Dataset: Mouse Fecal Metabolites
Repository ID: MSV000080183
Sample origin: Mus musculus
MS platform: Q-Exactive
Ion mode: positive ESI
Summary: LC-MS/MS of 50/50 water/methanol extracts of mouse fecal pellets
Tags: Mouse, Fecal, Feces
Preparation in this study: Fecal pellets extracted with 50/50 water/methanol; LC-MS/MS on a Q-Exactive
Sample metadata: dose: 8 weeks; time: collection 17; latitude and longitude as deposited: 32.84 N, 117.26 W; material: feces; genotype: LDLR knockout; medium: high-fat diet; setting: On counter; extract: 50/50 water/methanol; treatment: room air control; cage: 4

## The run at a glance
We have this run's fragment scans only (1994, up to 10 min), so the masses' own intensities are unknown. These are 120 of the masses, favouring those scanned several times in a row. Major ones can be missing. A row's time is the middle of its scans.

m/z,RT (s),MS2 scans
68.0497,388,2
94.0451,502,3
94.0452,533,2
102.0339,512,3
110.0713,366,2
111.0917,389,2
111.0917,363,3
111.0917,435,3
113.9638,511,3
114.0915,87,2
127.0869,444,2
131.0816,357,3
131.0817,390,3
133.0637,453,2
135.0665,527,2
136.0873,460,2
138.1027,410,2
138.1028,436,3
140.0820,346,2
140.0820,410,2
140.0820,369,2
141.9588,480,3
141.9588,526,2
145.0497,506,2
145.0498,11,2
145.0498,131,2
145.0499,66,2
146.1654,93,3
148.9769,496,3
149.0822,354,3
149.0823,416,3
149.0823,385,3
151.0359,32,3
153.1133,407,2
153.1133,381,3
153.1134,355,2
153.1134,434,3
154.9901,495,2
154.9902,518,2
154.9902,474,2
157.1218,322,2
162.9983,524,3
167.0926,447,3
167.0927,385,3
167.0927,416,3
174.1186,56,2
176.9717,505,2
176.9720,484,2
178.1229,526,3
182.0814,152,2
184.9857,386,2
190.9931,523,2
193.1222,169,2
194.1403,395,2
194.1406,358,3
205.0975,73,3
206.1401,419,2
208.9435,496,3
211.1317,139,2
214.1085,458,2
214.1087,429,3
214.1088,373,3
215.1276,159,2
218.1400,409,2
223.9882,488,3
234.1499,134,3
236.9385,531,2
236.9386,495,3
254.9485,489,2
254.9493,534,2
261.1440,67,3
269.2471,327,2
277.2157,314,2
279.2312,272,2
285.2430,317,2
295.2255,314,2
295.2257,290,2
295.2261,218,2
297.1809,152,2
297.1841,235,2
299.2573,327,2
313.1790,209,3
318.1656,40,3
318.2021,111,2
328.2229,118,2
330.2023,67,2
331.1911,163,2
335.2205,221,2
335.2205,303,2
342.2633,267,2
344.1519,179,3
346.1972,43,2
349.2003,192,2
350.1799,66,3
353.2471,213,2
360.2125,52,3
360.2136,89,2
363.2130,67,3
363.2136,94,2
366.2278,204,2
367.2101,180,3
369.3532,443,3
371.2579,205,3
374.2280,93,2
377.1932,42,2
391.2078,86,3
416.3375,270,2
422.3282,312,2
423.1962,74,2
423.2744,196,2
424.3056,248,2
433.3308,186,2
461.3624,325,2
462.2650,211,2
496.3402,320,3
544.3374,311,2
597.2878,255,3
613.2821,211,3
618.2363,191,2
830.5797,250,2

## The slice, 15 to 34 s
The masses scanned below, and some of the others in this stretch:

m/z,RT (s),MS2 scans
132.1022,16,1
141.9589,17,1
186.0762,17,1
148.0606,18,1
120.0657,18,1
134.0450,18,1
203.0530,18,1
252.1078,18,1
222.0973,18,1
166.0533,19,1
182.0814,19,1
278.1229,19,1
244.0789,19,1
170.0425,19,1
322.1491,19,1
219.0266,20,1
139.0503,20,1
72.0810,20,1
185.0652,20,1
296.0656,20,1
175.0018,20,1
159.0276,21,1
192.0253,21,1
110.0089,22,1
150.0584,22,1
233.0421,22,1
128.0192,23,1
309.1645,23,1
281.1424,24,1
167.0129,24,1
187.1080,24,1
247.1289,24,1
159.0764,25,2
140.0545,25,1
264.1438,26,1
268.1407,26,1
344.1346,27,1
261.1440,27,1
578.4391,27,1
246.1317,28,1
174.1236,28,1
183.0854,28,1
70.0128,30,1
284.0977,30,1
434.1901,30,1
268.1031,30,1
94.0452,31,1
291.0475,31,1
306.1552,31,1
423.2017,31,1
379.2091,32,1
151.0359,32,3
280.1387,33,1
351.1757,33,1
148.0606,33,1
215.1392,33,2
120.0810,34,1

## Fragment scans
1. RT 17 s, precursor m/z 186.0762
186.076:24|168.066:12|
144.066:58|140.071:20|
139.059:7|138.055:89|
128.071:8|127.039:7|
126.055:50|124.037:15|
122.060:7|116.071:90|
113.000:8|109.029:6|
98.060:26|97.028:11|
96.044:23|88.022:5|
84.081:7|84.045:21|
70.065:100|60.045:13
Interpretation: The ion is C8H12NO4+.
Peaks:
60.045 C2H6NO+
70.065 C4H8N+
84.045 C4H6NO+
84.081 C5H10N+
96.044 C5H6NO+ loss of C3H6O3
97.028 C5H5O2+ loss of C3H7NO2
98.060 C5H8NO+ loss of C3H4O3
109.029 C6H5O2+ loss of C2H7NO2
116.071 C5H10NO2+ loss of C3H2O2
122.060 C7H8NO+ loss of CH2O2 + H2O
126.055 C6H8NO2+ loss of C2H4O2
127.039 C6H7O3+ loss of C2H5NO
128.071 C6H10NO2+ loss of C2H2O2
138.055 C7H8NO2+ loss of CH4O2
140.071 C7H10NO2+ loss of CH2O2
144.066 C6H10NO3+ loss of C2H2O
168.066 C8H10NO3+ loss of H2O
186.076 C8H12NO4+ (precursor)

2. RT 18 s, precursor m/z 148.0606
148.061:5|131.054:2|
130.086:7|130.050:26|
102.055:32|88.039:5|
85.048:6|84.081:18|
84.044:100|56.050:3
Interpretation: Level 2: glutamic acid | C5H9NO4 | [M+H]+ | NC(CCC(=O)O)C(=O)O Stereochemistry is not determined. Compound class: Carboxylic acids and derivatives.
Peaks:
56.050 C3H6N+ loss of C2H4O4
84.044 C4H6NO+ loss of CH2O2 + H2O
102.055 C4H8NO2+ loss of CH2O2
130.050 C5H8NO3+ loss of H2O
148.061 C5H10NO4+ (precursor)

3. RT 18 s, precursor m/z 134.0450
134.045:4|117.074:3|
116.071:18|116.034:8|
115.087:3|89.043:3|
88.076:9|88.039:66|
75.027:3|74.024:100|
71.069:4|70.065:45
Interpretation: Level 3: C4H7NO4 | [M+H]+ | Aspartic acid or isomer | NC(CC(=O)O)C(=O)O. Class: Organic acids and derivatives / Carboxylic acids and derivatives.
Peaks:
74.024 C2H4NO2+ loss of C2H4O2
88.039 C3H6NO2+ loss of CH2O2
116.034 C4H6NO3+ loss of H2O
134.045 C4H8NO4+ (precursor)

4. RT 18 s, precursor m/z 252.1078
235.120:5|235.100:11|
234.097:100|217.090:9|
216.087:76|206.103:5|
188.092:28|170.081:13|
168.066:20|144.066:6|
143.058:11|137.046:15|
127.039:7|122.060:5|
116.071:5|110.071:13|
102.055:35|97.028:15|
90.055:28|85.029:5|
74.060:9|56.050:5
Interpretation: Level 3: related to the [M+H]+ ion of a known compound, CC(C)CC(NC(C=O)C(O)C(O)C(O)CO)C(=O)O, with -C3H6 (-42.0470 Da). That gives C9H17NO7 ([M+H]+). The link is tentative.
Peaks:
85.029 C4H5O2+
90.055 C3H8NO2+
97.028 C5H5O2+
116.071 C5H10NO2+
122.060 C7H8NO+
127.039 C6H7O3+
144.066 C6H10NO3+
168.066 C8H10NO3+
170.081 C8H12NO3+
188.092 C8H14NO4+ loss of CH2O2 + H2O
206.103 C8H16NO5+ loss of CH2O2
216.087 C9H14NO5+ loss of 2 H2O
234.097 C9H16NO6+ loss of H2O

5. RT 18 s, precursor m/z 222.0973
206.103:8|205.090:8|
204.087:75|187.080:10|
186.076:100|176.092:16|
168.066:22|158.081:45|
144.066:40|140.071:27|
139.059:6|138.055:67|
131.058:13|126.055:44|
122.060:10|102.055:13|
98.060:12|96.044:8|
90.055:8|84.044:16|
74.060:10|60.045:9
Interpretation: Likely formula C8H15NO6 ([M+H]+, ion C8H16NO6+). Class: Organooxygen compounds.
Chance of each structure for C8H15NO6 [M+H]+:
N-Acetyl-D-Mannosamine, CC(=O)NC(C=O)C(O)C(O)C(O)CO, p=11%
N-acetylglucosamine, CC(=O)NC1C(O)OC(CO)C(O)C1O, p=10%
CN(C=O)C1C(O)OC(CO)C(O)C1O, p=4%
not listed, p=75%
Peaks:
60.045 C2H6NO+
74.060 C3H8NO+
84.044 C4H6NO+
90.055 C3H8NO2+
96.044 C5H6NO+
98.060 C5H8NO+
102.055 C4H8NO2+
122.060 C7H8NO+
126.055 C6H8NO2+
138.055 C7H8NO2+
140.071 C7H10NO2+
144.066 C6H10NO3+ loss of C2H6O3
158.081 C7H12NO3+ loss of CH2O2 + H2O
168.066 C8H10NO3+ loss of 3 H2O
176.092 C7H14NO4+ loss of CH2O2
186.076 C8H12NO4+ loss of 2 H2O
204.087 C8H14NO5+ loss of H2O

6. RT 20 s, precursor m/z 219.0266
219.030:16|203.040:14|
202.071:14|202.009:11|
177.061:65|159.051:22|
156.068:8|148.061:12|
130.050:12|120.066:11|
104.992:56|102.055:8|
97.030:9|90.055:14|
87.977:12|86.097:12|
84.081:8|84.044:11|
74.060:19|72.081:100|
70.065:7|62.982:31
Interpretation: Fragments with one fitting formula: 130.050 C5H8NO3+, 102.055 C4H8NO2+, 97.030 C5H5O2+, 90.055 C3H8NO2+, 84.044 C4H6NO+, 74.060 C3H8NO+, 70.065 C4H8N+. Formula: undetermined. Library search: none.

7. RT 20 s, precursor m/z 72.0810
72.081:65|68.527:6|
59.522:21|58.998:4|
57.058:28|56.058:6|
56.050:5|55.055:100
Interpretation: Best ion formula, uncertain: C4H10N+. May be an in-source fragment.
Peaks:
55.055 C4H7+ loss of NH3
56.050 C3H6N+ loss of CH4
72.081 C4H10N+ (precursor)

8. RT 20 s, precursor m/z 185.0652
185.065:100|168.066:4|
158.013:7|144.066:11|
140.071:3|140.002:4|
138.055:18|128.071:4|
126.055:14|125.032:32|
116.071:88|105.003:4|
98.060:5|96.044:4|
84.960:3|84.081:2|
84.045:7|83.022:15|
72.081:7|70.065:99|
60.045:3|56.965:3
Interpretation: Fragments with one fitting formula: 116.071 C5H10NO2+, 84.045 C4H6NO+. Formula: undetermined. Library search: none.

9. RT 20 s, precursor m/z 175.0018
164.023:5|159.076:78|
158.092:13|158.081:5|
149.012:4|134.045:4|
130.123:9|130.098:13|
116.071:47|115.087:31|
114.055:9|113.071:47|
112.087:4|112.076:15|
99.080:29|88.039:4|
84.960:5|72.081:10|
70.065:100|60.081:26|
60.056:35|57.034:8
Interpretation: Formula: undetermined. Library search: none.

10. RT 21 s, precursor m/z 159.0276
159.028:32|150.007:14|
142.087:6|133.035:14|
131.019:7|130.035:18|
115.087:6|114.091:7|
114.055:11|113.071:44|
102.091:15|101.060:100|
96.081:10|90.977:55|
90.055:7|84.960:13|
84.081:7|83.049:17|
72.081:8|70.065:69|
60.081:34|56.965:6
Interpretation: Formula: undetermined. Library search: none.

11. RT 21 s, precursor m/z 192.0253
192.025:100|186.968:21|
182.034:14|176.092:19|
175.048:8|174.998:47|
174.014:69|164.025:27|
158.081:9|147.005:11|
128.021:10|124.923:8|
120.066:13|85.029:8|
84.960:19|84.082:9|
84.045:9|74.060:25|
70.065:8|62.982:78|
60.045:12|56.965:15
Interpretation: Comes out with scan 2, and together they fit one molecule, C5H9NO4, as [M+H]+ there and [M+2Na-H]+ here. Without that clue: Precursor loses NH3 to 174.998, H2O to 174.014, C5H7NO3 to 62.982. Fragments with one fitting formula: 85.029 C4H5O2+, 84.045 C4H6NO+. Formula: undetermined. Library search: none.

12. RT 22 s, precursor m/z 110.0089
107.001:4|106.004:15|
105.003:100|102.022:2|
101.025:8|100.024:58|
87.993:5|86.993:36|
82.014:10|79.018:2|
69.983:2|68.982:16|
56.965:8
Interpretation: Probably not a sample metabolite as such: magnesium adduct ion, MgC3H4NO2+.

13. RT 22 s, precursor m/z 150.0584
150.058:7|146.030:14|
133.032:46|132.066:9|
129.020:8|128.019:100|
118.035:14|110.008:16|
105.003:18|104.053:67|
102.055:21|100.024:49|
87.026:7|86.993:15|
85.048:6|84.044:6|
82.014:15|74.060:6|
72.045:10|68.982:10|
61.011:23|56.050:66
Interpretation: The ion is C5H12NO2S+.

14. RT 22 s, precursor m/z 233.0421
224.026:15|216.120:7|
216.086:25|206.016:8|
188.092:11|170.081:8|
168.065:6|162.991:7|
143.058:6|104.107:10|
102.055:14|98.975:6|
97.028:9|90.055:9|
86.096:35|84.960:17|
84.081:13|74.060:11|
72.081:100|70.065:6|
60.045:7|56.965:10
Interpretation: Fragments with one fitting formula: 102.055 C4H8NO2+, 90.055 C3H8NO2+, 84.081 C5H10N+, 74.060 C3H8NO+, 72.081 C4H10N+, 70.065 C4H8N+, 60.045 C2H6NO+. Formula: undetermined. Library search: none.

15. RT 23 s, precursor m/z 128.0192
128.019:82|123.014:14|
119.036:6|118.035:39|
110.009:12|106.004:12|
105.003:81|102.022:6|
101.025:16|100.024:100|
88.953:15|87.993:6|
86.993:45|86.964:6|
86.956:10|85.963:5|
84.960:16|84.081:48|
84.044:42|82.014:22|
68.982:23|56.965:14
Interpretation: Probably not a sample metabolite as such: magnesium adduct ion, MgC3H6NO3+.

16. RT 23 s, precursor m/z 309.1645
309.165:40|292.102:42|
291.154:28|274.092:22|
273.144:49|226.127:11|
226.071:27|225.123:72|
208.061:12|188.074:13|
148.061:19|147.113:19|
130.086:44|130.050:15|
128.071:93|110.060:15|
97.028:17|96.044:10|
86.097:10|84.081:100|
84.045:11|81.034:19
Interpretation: C12H24N2O7, [M+H]+: fructosyl-lysine or an isomer (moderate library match). NC(CCCCNCC(=O)C(O)C(O)C(O)CO)C(=O)O. (Organic acids and derivatives > Carboxylic acids and derivatives).
Peaks:
81.034 C5H5O+
84.081 C5H10N+
86.097 C5H12N+
96.044 C5H6NO+
110.060 C6H8NO+
128.071 C6H10NO2+
130.086 C6H12NO2+
147.113 C6H15N2O2+
225.123 C11H17N2O3+
273.144 C12H21N2O5+ loss of 2 H2O
291.154 C12H23N2O6+ loss of H2O
309.165 C12H25N2O7+ (precursor)

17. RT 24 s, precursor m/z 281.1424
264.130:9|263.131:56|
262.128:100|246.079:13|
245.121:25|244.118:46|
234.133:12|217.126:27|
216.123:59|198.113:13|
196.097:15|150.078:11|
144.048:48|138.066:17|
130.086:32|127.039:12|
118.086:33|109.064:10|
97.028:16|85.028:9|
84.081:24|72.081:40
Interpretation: Precursor loses H2O to 263.131, 2 H2O to 245.121. Fragments with one fitting formula: 84.081 C5H10N+, 72.081 C4H10N+. Often a marker: 84.081 (lysine or pipecolate immonium); isomers are possible. Formula: undetermined. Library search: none.

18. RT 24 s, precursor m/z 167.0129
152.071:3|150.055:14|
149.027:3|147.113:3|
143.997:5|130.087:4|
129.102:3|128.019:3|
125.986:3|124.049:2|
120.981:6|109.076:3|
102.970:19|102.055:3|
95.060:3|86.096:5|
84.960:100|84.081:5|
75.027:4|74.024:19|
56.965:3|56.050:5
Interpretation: Probably not a sample metabolite as such: calcium adduct ion, CaC5H7N2O2+. This scan alone may not settle the call.

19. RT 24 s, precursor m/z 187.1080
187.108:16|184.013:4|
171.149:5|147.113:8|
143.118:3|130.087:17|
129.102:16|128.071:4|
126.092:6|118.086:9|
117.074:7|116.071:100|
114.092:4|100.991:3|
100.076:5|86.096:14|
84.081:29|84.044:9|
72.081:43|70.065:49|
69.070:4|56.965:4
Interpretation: The ion is C8H15N2O3+. Class: Carboxylic acids and derivatives.
Peaks:
70.065 C4H8N+
72.081 C4H10N+
84.044 C4H6NO+
84.081 C5H10N+
86.096 C5H12N+
100.076 C5H10NO+ loss of C3H5NO2
116.071 C5H10NO2+ loss of C3H5NO
118.086 C5H12NO2+ loss of C3H3NO
126.092 C7H12NO+ loss of CH3NO2
129.102 C6H13N2O+ loss of C2H2O2
130.087 C6H12NO2+ loss of C2H3NO
187.108 C8H15N2O3+ (precursor)

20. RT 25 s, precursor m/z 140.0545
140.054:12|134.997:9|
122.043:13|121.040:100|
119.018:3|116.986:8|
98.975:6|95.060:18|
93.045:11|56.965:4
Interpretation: [M+H]+ of C6H6N2O2; best candidate, uncertain: Urocanic acid, O=C(O)C=Cc1cnc[nH]1. The selected precursor is its M+1 isotope peak.

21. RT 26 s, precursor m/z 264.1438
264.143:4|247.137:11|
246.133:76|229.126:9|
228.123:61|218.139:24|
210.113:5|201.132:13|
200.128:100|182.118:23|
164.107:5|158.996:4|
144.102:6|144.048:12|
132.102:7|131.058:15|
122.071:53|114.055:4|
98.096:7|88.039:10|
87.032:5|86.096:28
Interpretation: Likely formula C11H21NO6 ([M+H]+, ion C11H22NO6+). Class: Carboxylic acids and derivatives.
Chance of each structure for C11H21NO6 [M+H]+:
CC(C)CC(NCC(=O)C(O)C(O)CO)C(=O)O, p=19%
CC(C)CC(NCC1(O)OCC(O)C1O)C(=O)O (in silico), p=6%
not listed, p=75%
Peaks:
86.096 C5H12N+
88.039 C3H6NO2+
98.096 C6H12N+
114.055 C5H8NO2+
132.102 C6H14NO2+
144.102 C7H14NO2+
164.107 C10H14NO+
182.118 C10H16NO2+
200.128 C10H18NO3+ loss of CH2O2 + H2O
210.113 C11H16NO3+ loss of 3 H2O
218.139 C10H20NO4+ loss of CH2O2
228.123 C11H18NO4+ loss of 2 H2O
246.133 C11H20NO5+ loss of H2O
264.143 C11H22NO6+ (precursor)

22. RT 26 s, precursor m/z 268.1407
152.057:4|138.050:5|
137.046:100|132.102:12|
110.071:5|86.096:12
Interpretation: Best ion formula, uncertain: C10H22NO7+. This ion alone may not settle the call.
Peaks:
86.096 C5H12N+
132.102 C6H14NO2+
137.046 C7H7NO2+•

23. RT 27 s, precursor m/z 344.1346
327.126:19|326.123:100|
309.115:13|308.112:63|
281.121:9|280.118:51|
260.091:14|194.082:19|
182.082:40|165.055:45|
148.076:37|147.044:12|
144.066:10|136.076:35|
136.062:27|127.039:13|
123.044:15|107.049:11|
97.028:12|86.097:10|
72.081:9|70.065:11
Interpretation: [M+H]+ of C15H21NO8; probably N-Fructosyl tyrosine, O=C(O)C(Cc1ccc(O)cc1)NCC1(O)OC(CO)C(O)C1O or a near isomer. Class: Carboxylic acids and derivatives.
Chance of each structure for C15H21NO8 [M+H]+:
N-Fructosyl tyrosine, O=C(O)C(Cc1ccc(O)cc1)NCC1(O)OC(CO)C(O)C1O, p=27%
N-(1-deoxy-fructopyranos-1-yl)-tyrosine betaine, O=C(O)C(Cc1ccc(O)cc1)NCC1(O)OCC(O)C(O)C1O, p=15%
O=C(O)C(Cc1ccc(O)cc1)NCC(=O)C(O)C(O)C(O)CO, p=3%
not listed, p=55%
Peaks:
70.065 C4H8N+
72.081 C4H10N+
86.097 C5H12N+
97.028 C5H5O2+
107.049 C7H7O+
123.044 C7H7O2+
127.039 C6H7O3+
136.076 C8H10NO+
144.066 C6H10NO3+
147.044 C9H7O2+
148.076 C9H10NO+
165.055 C9H9O3+
182.082 C9H12NO3+
194.082 C10H12NO3+
260.091 C14H14NO4+
280.118 C14H18NO5+ loss of CH2O2 + H2O
308.112 C15H18NO6+ loss of 2 H2O
326.123 C15H20NO7+ loss of H2O

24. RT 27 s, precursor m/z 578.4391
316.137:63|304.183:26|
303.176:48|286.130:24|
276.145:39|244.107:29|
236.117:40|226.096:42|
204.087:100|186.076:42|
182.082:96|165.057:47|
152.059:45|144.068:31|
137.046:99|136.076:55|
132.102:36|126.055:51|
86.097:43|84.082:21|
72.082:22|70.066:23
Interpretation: Fragments with one fitting formula: 86.097 C5H12N+, 84.082 C5H10N+, 72.082 C4H10N+, 70.066 C4H8N+. Often a marker: 86.097 (leucine or isoleucine immonium), 84.082 (lysine or pipecolate immonium), 70.066 (proline immonium); isomers are possible. Formula: undetermined. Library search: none.

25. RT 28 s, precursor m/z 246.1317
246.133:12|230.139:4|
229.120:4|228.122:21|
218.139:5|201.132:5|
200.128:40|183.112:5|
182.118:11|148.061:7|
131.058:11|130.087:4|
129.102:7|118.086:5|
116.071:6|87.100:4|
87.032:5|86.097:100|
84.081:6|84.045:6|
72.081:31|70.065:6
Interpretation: Elutes with scan 21, and the two masses fit one molecule, C11H21NO6, as [M+H]+ there and [M+H-H2O]+ here. So this ion is probably C11H20NO5+.
Peaks:
70.065 C4H8N+
72.081 C4H10N+
84.045 C4H6NO+
84.081 C5H10N+
86.097 C5H12N+
116.071 C5H10NO2+
118.086 C5H12NO2+
148.061 C5H10NO4+ loss of C6H10O
182.118 C10H16NO2+ loss of CH2O2 + H2O
200.128 C10H18NO3+ loss of CH2O2
218.139 C10H20NO4+ loss of CO
228.122 C11H18NO4+ loss of H2O
246.133 C11H20NO5+ (precursor)

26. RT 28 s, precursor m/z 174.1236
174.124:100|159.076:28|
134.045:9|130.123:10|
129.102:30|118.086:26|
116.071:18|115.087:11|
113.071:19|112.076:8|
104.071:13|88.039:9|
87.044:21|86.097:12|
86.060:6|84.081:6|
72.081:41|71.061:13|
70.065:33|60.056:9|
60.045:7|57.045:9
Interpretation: Likely formula C7H15N3O2 ([M+H]+, ion C7H16N3O2+). Class: Carboxylic acids and derivatives.
Chance of each structure for C7H15N3O2 [M+H]+:
CN=C(N)NC(C(=O)O)C(C)C (in silico), p=5%
CN=C(NC)NCCCC(=O)O (in silico), p=4%
NIO, CC(=N)NCCCC(N)C(=O)O, p=4%
not listed, p=87%
Peaks:
57.045 C2H5N2+
60.045 C2H6NO+
70.065 C4H8N+
71.061 C3H7N2+
72.081 C4H10N+
84.081 C5H10N+ loss of C2H6N2O2
86.060 C4H8NO+ loss of C3H8N2O
86.097 C5H12N+ loss of C2H4N2O2
87.044 C4H7O2+ loss of C3H9N3
88.039 C3H6NO2+ loss of C4H10N2
104.071 C4H10NO2+ loss of C3H6N2
112.076 C6H10NO+ loss of CH6N2O
113.071 C5H9N2O+ loss of C2H7NO
115.087 C5H11N2O+ loss of C2H5NO
116.071 C5H10NO2+ loss of C2H6N2
118.086 C5H12NO2+ loss of C2H4N2
129.102 C6H13N2O+ loss of CH3NO
174.124 C7H16N3O2+ (precursor)

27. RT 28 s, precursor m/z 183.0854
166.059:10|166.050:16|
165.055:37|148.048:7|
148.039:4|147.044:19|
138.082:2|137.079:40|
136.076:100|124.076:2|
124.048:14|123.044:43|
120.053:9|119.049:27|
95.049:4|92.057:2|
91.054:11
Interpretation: [M+H]+ of C9H11NO3, probably Tyrosine, NC(Cc1ccc(O)cc1)C(=O)O. Class: Carboxylic acids and derivatives. The selected precursor is its M+1 isotope peak.

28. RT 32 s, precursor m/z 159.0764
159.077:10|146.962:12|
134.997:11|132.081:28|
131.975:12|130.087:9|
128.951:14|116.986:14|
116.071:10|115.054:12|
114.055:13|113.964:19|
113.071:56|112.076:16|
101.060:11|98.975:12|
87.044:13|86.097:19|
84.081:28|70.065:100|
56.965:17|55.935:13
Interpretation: Likely formula C6H10N2O3 ([M+H]+, ion C6H11N2O3+). Class: Carboxylic acids and derivatives.
Peaks:
70.065 C4H8N+ loss of C2H3NO3
84.081 C5H10N+ loss of CHNO3
87.044 C4H7O2+ loss of C2H4N2O
101.060 C5H9O2+ loss of CH2N2O
113.071 C5H9N2O+ loss of CH2O2
114.055 C5H8NO2+ loss of CH3NO
116.071 C5H10NO2+ loss of HNCO
159.077 C6H11N2O3+ (precursor)

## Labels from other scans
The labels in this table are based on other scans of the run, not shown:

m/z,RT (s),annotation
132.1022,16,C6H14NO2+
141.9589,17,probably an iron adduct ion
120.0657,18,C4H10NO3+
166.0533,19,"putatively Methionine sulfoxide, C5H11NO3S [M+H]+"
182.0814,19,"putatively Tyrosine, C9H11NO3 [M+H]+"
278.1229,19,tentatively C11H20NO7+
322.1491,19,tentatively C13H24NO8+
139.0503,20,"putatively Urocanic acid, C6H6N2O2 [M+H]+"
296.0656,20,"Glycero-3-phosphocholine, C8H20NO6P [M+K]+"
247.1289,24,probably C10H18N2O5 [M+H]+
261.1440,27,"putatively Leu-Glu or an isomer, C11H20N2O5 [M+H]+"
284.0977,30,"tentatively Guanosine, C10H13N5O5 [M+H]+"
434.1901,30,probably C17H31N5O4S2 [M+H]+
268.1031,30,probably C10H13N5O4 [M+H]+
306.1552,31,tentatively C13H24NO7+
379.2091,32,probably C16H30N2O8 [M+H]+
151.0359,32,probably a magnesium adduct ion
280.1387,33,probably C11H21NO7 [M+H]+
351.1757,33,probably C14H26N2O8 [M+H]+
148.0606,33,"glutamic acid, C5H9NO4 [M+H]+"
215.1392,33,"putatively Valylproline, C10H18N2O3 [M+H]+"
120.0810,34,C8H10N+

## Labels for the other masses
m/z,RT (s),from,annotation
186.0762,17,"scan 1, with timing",probably [M+H-2H2O]+ of the molecule that gives 222.0973 (C8H15NO6)
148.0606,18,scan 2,"putatively glutamic acid, C5H9NO4 [M+H]+"
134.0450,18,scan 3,"tentatively Aspartic acid or an isomer, C4H7NO4 [M+H]+"
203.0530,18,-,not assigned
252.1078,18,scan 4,probably C9H17NO7 [M+H]+
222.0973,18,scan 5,probably C8H15NO6 [M+H]+
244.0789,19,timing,probably [M+Na]+ of the molecule that gives 222.0973 (C8H15NO6)
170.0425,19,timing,probably [M+Na]+ of the molecule that gives 148.0606 (putatively glutamic acid)
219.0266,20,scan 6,not assigned
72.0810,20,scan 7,tentatively C4H10N+
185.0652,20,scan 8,not assigned
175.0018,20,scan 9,not assigned
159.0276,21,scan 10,not assigned
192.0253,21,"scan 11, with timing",probably [M+2Na-H]+ of the molecule that gives 148.0606 (putatively glutamic acid)
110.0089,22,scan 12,probably a magnesium adduct ion
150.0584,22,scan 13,probably C5H12NO2S+
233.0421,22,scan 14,not assigned
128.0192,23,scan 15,probably a magnesium adduct ion
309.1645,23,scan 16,"tentatively fructosyl-lysine or an isomer, C12H24N2O7 [M+H]+"
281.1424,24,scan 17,not assigned
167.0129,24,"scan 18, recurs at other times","probably a calcium adduct ion (perhaps background, or a peak's tail)"
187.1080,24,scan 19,C8H15N2O3+
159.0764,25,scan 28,probably C6H10N2O3 [M+H]+
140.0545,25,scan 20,perhaps an isotope peak of C6H7N2O2+
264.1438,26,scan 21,probably C11H21NO6 [M+H]+
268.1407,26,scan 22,tentatively C10H22NO7+
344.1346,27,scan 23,"likely N-Fructosyl tyrosine or an isomer, C15H21NO8 [M+H]+"
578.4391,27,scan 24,not assigned
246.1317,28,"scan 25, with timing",probably [M+H-H2O]+ of the molecule that gives 264.1438 (C11H21NO6)
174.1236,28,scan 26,probably C7H15N3O2 [M+H]+
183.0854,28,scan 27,perhaps an isotope peak of C9H12NO3+
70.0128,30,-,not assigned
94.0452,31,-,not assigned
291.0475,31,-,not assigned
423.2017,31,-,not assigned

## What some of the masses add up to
- At 18 s, 3 masses probably come from one molecule, putatively glutamic acid (C5H9NO4): 148.0606 [M+H]+, 170.0425 [M+Na]+ and 192.0253 [M+2Na-H]+.
- At 18 s, 3 masses probably come from one molecule, C8H15NO6: 222.0973 [M+H]+, 244.0789 [M+Na]+ and 186.0762 [M+H-2H2O]+.
- At 26 s, 2 masses probably come from one molecule, C11H21NO6: 264.1438 [M+H]+ and 246.1317 [M+H-H2O]+.